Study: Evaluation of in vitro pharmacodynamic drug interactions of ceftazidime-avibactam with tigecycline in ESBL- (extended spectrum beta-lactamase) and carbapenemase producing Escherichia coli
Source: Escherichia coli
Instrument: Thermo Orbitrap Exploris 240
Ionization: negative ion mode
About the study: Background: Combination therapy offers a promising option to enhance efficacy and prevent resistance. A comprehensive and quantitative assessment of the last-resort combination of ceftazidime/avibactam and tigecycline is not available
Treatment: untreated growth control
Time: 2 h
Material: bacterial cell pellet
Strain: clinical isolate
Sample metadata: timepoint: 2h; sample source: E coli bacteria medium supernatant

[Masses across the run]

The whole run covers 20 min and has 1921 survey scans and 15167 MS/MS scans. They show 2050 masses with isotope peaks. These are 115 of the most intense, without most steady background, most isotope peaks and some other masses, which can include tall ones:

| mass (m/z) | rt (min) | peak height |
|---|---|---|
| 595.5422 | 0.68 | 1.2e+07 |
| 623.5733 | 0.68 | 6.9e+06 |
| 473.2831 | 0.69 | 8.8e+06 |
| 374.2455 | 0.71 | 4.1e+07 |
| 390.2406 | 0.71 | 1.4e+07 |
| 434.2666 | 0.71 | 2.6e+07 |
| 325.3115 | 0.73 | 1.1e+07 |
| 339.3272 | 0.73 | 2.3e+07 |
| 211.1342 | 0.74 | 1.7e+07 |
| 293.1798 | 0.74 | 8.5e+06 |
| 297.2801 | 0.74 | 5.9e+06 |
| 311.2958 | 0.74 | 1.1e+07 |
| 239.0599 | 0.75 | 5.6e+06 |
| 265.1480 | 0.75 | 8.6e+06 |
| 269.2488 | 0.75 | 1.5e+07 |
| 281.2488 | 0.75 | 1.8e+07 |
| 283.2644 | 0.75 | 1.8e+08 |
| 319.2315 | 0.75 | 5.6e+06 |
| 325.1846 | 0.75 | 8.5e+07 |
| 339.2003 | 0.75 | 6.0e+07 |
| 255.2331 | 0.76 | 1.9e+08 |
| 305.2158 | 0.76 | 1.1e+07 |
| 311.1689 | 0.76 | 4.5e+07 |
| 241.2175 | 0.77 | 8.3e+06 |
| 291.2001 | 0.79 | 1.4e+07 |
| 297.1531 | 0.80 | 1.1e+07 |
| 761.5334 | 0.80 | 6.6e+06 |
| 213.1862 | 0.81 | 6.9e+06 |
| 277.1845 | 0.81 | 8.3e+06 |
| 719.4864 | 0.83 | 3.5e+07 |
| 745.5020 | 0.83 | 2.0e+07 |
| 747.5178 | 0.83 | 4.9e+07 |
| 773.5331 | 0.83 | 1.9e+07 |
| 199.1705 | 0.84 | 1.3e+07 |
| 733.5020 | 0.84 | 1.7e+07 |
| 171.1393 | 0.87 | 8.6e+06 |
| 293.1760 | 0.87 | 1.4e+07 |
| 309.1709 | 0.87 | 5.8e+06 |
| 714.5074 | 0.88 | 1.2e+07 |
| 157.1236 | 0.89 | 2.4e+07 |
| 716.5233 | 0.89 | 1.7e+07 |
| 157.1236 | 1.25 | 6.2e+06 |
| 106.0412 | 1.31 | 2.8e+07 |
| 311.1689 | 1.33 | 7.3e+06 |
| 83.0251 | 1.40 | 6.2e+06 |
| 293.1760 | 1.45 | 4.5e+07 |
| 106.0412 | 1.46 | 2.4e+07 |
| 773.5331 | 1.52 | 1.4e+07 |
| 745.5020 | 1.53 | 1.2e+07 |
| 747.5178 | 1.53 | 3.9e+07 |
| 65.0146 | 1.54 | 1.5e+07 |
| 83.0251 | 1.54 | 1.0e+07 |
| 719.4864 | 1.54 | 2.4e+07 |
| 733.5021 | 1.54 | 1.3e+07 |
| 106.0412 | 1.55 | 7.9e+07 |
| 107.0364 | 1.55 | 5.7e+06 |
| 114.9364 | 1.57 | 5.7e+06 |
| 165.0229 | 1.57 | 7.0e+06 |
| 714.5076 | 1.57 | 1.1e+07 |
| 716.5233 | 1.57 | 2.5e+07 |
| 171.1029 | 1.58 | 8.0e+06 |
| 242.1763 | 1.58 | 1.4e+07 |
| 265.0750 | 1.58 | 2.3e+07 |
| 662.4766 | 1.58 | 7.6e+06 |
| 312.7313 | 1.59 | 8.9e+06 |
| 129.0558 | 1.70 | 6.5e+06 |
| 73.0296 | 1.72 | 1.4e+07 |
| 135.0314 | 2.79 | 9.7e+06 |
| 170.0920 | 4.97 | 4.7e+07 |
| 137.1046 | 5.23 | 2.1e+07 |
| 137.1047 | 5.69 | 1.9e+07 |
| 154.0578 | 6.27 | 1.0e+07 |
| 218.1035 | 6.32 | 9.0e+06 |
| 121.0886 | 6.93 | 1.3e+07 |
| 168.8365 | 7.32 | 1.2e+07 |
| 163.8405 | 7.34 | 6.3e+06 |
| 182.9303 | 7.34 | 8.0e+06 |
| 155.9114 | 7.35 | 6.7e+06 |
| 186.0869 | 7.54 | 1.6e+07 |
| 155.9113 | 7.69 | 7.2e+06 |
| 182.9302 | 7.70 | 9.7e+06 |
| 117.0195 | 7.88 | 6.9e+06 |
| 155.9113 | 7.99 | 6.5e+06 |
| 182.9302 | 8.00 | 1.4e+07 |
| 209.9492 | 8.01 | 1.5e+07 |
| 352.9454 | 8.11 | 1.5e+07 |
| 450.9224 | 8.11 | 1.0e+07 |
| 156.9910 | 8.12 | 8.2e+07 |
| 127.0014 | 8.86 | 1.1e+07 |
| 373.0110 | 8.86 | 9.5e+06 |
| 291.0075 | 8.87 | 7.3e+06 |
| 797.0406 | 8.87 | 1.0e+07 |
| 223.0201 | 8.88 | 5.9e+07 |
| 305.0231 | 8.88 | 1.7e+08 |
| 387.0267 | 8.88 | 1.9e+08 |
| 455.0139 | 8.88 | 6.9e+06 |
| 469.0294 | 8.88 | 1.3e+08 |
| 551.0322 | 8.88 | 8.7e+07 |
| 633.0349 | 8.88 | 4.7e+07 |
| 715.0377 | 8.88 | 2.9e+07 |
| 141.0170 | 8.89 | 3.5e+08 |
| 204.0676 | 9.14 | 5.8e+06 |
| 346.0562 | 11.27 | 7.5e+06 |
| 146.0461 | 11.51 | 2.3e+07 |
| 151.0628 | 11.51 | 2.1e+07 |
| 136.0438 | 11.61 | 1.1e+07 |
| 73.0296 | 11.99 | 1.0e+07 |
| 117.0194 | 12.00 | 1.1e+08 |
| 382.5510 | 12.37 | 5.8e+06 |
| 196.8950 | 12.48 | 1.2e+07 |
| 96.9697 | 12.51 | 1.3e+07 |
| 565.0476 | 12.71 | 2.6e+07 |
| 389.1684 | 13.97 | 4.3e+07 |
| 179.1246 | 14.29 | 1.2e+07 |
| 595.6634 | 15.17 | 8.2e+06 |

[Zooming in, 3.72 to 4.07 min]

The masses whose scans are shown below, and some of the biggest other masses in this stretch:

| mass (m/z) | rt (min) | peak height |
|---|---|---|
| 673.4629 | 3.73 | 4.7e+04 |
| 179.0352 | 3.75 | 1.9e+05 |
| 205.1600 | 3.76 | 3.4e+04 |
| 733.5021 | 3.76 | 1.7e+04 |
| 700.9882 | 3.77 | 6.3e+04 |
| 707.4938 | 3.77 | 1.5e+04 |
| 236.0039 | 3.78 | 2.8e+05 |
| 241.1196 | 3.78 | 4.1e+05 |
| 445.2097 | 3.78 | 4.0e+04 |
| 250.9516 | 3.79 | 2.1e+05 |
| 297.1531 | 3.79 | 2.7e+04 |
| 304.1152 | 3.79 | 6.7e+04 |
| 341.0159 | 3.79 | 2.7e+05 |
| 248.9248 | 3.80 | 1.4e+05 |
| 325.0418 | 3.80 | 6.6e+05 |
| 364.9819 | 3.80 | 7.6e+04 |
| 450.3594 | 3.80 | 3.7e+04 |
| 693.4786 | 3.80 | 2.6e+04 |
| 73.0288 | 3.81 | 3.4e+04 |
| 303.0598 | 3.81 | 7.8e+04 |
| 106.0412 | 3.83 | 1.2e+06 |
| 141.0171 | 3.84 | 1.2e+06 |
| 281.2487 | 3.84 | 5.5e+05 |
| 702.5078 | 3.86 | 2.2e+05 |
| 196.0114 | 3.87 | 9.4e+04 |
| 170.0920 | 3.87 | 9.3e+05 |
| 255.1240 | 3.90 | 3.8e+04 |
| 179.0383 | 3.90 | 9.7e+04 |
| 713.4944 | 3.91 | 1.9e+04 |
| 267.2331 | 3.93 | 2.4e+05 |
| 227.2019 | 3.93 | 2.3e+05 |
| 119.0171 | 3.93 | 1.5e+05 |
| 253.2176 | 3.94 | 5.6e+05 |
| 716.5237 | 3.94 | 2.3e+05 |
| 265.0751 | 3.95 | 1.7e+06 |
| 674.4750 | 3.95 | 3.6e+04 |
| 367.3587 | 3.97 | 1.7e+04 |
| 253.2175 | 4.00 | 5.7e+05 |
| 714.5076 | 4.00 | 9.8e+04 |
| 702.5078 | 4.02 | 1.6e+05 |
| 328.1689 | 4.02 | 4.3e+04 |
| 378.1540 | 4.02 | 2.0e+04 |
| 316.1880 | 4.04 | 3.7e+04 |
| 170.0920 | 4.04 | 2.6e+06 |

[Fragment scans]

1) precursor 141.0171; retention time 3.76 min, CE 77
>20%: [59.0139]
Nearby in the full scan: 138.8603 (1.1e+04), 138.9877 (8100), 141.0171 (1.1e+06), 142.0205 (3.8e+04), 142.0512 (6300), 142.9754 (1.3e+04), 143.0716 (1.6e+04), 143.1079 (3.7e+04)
Tentative composition C4H4F3O2-. Estimated probability 0.54.
Candidates for C4H5F3O2 [M-H]-, with the chance of each: CCOC(=O)C(F)(F)F: 28%; not listed: 72%
Fragment ions: 59.0139 C2H3O2-

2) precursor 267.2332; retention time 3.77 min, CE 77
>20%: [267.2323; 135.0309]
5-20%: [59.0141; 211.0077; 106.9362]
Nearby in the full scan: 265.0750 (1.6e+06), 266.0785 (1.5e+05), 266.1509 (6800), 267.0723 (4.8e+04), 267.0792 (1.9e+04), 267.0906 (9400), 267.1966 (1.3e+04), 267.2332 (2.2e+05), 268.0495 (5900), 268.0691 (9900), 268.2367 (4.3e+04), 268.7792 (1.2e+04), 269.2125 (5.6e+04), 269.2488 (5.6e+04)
Tentative composition C17H31O2-. This scan alone may not settle the call.

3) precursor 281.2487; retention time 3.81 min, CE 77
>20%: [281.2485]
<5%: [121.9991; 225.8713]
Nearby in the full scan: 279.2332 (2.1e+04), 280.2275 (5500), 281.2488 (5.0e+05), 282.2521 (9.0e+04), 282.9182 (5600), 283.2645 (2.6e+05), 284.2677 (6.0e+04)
Composition C18H33O2-; not identified further. This scan alone may not settle the call.

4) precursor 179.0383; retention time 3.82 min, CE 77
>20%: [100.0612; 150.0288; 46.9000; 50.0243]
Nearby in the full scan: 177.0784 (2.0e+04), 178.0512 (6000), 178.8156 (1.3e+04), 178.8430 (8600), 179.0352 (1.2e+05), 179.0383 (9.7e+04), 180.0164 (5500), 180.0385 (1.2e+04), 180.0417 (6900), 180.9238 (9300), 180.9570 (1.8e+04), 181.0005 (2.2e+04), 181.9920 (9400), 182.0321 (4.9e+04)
Tentative composition C6H11O4S-. Some main peaks are unassigned, so the spectrum may be mixed. The spectrum may be mixed.

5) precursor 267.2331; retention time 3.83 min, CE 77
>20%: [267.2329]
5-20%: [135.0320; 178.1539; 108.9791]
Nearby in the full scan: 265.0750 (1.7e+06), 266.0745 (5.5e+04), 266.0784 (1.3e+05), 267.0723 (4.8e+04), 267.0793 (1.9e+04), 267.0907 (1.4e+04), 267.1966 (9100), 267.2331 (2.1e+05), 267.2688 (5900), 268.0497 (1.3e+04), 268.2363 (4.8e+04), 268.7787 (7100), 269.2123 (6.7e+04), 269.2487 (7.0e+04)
Tentative composition C17H31O2-.

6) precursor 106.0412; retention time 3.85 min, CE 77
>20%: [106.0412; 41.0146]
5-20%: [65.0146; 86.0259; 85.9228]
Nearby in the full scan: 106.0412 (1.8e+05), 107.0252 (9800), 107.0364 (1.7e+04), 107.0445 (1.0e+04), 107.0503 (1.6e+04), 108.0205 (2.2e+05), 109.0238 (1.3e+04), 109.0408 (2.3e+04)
C5H4N3-; most likely C5H5N3 as [M-H]-. No structure assigned. Estimated probability 0.88.
Candidates for C5H5N3 [M-H]-, with the chance of each: 2-ethanimidoylpropanedinitrile, CC(=N)C(C#N)C#N: 14%; not listed: 86%
Fragment ions: 65.0146 C3HN2-; 106.0412 precursor

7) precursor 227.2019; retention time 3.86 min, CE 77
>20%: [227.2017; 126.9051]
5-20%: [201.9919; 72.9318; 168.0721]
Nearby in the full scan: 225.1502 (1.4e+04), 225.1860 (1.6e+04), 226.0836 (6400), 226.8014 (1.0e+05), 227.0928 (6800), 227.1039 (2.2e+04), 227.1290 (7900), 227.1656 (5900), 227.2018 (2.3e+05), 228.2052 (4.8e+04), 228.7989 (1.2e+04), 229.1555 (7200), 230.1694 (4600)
Composition C14H27O2-; not identified further.

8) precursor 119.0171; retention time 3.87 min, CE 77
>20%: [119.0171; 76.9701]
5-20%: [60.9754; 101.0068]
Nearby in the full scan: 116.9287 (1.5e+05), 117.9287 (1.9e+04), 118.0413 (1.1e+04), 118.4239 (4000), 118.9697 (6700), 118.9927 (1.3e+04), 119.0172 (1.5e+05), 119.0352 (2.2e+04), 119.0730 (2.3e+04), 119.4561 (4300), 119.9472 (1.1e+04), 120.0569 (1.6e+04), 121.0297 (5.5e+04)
Tentative composition C4H7O2S-. Estimated probability 0.51.
Fragment ions: 60.9754 CHOS-; 76.9701 CHO2S-; 101.0068 C4H5OS-; 119.0171 precursor

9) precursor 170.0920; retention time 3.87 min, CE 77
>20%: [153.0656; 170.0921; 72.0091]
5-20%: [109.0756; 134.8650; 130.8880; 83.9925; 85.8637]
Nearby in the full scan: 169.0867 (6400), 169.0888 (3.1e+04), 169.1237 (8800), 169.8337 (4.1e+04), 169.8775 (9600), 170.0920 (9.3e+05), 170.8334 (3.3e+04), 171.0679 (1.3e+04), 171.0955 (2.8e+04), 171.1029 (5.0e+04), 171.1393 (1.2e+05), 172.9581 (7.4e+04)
Mass differences fit NH3 to 153.0656.

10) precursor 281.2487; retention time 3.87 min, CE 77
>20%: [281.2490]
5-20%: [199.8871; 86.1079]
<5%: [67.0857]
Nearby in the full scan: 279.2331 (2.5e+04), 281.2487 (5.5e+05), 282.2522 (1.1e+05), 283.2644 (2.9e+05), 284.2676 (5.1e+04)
Composition C18H33O2-; not identified further. Possibly formed in the source.

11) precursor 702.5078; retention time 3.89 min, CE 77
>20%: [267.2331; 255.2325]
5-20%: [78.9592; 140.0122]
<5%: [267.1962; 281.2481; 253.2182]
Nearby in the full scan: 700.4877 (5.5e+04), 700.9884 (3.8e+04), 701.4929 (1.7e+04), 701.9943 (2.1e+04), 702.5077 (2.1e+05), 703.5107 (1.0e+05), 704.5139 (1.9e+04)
The fragments point to phosphatidylethanolamine: PE 16:0_17:1, C38H74NO8P, [M-H]-. Double-bond positions are not determined.
Fragment ions: 78.9592 O3P-; 140.0122 C2H7NO4P-; 255.2325 C16H31O2-; 267.1962 C16H27O3-; 267.2331 C17H31O2-

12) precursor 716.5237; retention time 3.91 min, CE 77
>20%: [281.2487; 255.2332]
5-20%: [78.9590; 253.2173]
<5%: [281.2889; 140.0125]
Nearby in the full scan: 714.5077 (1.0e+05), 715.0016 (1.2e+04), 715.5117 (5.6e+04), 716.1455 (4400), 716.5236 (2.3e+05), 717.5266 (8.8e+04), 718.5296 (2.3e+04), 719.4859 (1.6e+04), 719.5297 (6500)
phosphatidylethanolamine; PE 16:0_18:1; C39H76NO8P; [M-H]-. Double-bond positions are not determined.
Fragment ions: 78.9590 O3P-; 253.2173 C16H29O2-; 255.2332 C16H31O2-; 281.2487 C18H33O2-

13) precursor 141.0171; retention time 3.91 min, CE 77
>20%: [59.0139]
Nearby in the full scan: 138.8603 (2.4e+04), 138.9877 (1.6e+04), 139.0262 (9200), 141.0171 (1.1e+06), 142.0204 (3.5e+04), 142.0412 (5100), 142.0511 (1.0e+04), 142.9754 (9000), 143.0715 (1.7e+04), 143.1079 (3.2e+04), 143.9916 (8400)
Tentative composition C4H6NaO4-. Another ion of the same compound would help confirm this. Estimated probability 0.83.
Fragment ions: 59.0139 C2H3O2-

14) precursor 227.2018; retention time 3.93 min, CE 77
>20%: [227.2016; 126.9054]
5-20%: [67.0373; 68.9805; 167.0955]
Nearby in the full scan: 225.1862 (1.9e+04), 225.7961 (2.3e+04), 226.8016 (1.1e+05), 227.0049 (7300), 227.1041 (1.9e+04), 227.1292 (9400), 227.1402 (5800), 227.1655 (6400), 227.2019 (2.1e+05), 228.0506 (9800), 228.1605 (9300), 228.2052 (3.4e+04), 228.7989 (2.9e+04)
Composition C14H27O2-; not identified further.

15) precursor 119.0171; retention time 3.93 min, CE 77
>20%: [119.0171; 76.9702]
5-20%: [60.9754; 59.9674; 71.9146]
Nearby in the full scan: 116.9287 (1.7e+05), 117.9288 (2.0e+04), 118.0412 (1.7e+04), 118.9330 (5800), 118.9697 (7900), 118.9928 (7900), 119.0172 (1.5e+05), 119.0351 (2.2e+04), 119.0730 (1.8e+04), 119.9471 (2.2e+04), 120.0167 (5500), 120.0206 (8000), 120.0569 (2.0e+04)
Tentative composition C4H7O2S-. Estimated probability 0.51.
Fragment ions: 60.9754 CHOS-; 76.9702 CHO2S-; 119.0171 precursor

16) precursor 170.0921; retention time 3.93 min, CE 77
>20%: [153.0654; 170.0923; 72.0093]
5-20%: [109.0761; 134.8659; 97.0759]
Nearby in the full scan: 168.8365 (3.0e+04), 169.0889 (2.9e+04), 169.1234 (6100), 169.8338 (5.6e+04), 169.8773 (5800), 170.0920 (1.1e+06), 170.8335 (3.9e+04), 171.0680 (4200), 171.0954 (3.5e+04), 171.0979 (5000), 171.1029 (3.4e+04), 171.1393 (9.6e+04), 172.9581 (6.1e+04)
Mass differences fit NH3 to 153.0654.

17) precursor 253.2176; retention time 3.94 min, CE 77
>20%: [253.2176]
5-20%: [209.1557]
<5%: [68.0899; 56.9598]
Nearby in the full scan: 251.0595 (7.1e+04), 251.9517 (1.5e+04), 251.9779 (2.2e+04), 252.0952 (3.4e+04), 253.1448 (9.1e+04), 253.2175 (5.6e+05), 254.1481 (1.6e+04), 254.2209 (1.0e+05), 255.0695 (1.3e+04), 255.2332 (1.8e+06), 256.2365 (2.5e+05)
Composition C16H29O2-; not identified further. Possibly formed in the source. Estimated probability 0.98.
Fragment ions: 209.1557 C13H21O2-; 253.2176 precursor

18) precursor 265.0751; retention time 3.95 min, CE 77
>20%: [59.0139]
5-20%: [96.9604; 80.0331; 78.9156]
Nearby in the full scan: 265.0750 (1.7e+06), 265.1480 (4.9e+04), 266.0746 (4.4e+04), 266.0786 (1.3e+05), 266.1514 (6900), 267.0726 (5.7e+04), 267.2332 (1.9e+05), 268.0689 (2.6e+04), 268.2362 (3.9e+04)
Tentative composition C10H17O6S-. This scan alone may not settle the call. Estimated probability 0.87.
Fragment ions: 59.0139 C2H3O2-; 96.9604 HO4S-

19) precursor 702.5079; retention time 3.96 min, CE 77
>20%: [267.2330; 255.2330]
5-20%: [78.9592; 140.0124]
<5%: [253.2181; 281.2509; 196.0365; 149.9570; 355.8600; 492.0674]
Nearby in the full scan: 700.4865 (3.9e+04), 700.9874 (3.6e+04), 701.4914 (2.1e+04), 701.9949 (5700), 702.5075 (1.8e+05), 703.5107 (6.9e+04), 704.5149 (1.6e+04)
[M-H]- of PE 16:0_17:1, C38H74NO8P (rule-based lipid annotation).
Fragment ions: 78.9592 O3P-; 140.0124 C2H7NO4P-; 253.2181 C16H29O2-; 255.2330 C16H31O2-; 267.2330 C17H31O2-

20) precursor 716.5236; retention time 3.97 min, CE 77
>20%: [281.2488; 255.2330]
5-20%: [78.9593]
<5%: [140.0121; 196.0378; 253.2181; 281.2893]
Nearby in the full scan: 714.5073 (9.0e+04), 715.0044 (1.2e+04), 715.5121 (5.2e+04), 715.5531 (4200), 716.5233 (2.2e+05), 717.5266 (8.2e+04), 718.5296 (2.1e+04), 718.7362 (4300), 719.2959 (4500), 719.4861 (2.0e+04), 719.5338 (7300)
Fragments are those of a phosphatidylethanolamine. Mass fits PE 16:0_18:1, C39H76NO8P, as [M-H]-.
Fragment ions: 78.9593 O3P-; 140.0121 C2H7NO4P-; 255.2330 C16H31O2-; 281.2488 C18H33O2-

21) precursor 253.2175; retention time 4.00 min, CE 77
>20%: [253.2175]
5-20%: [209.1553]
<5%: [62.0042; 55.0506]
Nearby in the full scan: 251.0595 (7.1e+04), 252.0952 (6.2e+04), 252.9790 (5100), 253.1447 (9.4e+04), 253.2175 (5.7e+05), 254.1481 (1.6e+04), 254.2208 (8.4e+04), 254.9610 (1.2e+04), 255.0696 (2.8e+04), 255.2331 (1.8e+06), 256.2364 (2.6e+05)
Composition C16H29O2-; not identified further. Possibly formed in the source. Estimated probability 1.00.
Fragment ions: 209.1553 C13H21O2-; 253.2175 precursor

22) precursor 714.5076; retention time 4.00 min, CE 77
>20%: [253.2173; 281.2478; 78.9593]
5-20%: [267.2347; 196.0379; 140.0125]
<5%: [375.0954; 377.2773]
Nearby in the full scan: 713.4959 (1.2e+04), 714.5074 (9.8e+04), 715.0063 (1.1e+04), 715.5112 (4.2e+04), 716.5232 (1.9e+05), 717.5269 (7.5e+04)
PE 16:1_18:1, C39H74NO8P, [M-H]-; phosphatidylethanolamine by its class-specific fragments. Chain lengths come from the fragments; sn-positions and double-bond positions are open.
Fragment ions: 78.9593 O3P-; 140.0125 C2H7NO4P-; 196.0379 C5H11NO5P-; 253.2173 C16H29O2-; 281.2478 C18H33O2-

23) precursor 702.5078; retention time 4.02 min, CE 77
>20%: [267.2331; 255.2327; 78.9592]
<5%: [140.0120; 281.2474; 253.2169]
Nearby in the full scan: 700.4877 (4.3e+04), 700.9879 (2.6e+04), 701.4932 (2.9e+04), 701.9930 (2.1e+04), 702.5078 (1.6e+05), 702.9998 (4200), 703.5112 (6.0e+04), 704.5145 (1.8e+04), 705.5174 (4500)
The fragments point to phosphatidylethanolamine: PE 16:0_17:1, C38H74NO8P, [M-H]-. Chain lengths come from the fragments; sn-positions and double-bond positions are open.
Fragment ions: 78.9592 O3P-; 140.0120 C2H7NO4P-; 253.2169 C16H29O2-; 255.2327 C16H31O2-; 267.2331 C17H31O2-

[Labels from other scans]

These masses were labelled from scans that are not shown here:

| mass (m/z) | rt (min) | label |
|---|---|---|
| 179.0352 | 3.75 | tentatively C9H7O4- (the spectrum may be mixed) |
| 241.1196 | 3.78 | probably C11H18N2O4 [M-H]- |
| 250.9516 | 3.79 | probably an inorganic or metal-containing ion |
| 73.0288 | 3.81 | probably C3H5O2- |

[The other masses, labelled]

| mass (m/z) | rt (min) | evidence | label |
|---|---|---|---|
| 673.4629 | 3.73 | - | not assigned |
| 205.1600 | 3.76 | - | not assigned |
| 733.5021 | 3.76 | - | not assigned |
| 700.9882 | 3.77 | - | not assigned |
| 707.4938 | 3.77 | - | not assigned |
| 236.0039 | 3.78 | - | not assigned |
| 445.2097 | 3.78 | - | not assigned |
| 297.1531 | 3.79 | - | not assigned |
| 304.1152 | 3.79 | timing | probably [M+NO3]- of the molecule that gives 241.1196 (C11H18N2O4) |
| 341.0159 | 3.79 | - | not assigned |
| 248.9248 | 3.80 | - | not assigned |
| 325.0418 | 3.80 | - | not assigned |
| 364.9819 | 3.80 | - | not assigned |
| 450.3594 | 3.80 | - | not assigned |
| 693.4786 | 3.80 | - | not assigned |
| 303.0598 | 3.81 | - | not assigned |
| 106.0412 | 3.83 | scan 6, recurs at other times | probably C5H5N3 [M-H]- (perhaps background, or a peak's tail) |
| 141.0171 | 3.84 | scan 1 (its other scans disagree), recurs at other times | tentatively C4H4F3O2- (perhaps background, or a peak's tail) |
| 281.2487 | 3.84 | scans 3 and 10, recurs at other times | probably C18H33O2- (perhaps background, or a peak's tail) |
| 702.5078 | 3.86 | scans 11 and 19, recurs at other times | PE 16:0_17:1, C38H74NO8P [M-H]- (perhaps background, or a peak's tail) |
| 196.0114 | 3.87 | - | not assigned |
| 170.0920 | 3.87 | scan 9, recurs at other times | not assigned (perhaps background, or a peak's tail) |
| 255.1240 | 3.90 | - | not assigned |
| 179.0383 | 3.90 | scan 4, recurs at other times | tentatively C6H11O4S- (the spectrum may be mixed) (perhaps background, or a peak's tail) |
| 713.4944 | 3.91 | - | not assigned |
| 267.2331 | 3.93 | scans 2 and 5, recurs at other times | tentatively C17H31O2- (perhaps background, or a peak's tail) |
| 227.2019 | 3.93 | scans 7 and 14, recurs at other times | probably C14H27O2- (perhaps background, or a peak's tail) |
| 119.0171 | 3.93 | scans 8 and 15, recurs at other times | tentatively C4H7O2S- (perhaps background, or a peak's tail) |
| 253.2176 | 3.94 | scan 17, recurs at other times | C16H29O2- (perhaps background, or a peak's tail) |
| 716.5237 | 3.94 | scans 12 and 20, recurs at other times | PE 16:0_18:1, C39H76NO8P [M-H]- (perhaps background, or a peak's tail) |
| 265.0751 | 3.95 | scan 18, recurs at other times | tentatively C10H17O6S- (perhaps background, or a peak's tail) |
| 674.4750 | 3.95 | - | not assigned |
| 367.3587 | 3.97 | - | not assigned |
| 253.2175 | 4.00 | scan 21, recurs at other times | C16H29O2- (perhaps background, or a peak's tail) |
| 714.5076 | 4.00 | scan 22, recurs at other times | PE 16:1_18:1, C39H74NO8P [M-H]- (perhaps background, or a peak's tail) |
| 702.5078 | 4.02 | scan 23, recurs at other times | PE 16:0_17:1, C38H74NO8P [M-H]- (perhaps background, or a peak's tail) |
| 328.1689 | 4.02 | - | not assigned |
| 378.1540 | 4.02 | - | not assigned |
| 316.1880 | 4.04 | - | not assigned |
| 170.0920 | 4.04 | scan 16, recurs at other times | not assigned (perhaps background, or a peak's tail) |

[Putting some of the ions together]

- At 3.78 min, 2 masses probably come from one molecule, C11H18N2O4: 241.1196 [M-H]- and 304.1152 [M+NO3]-.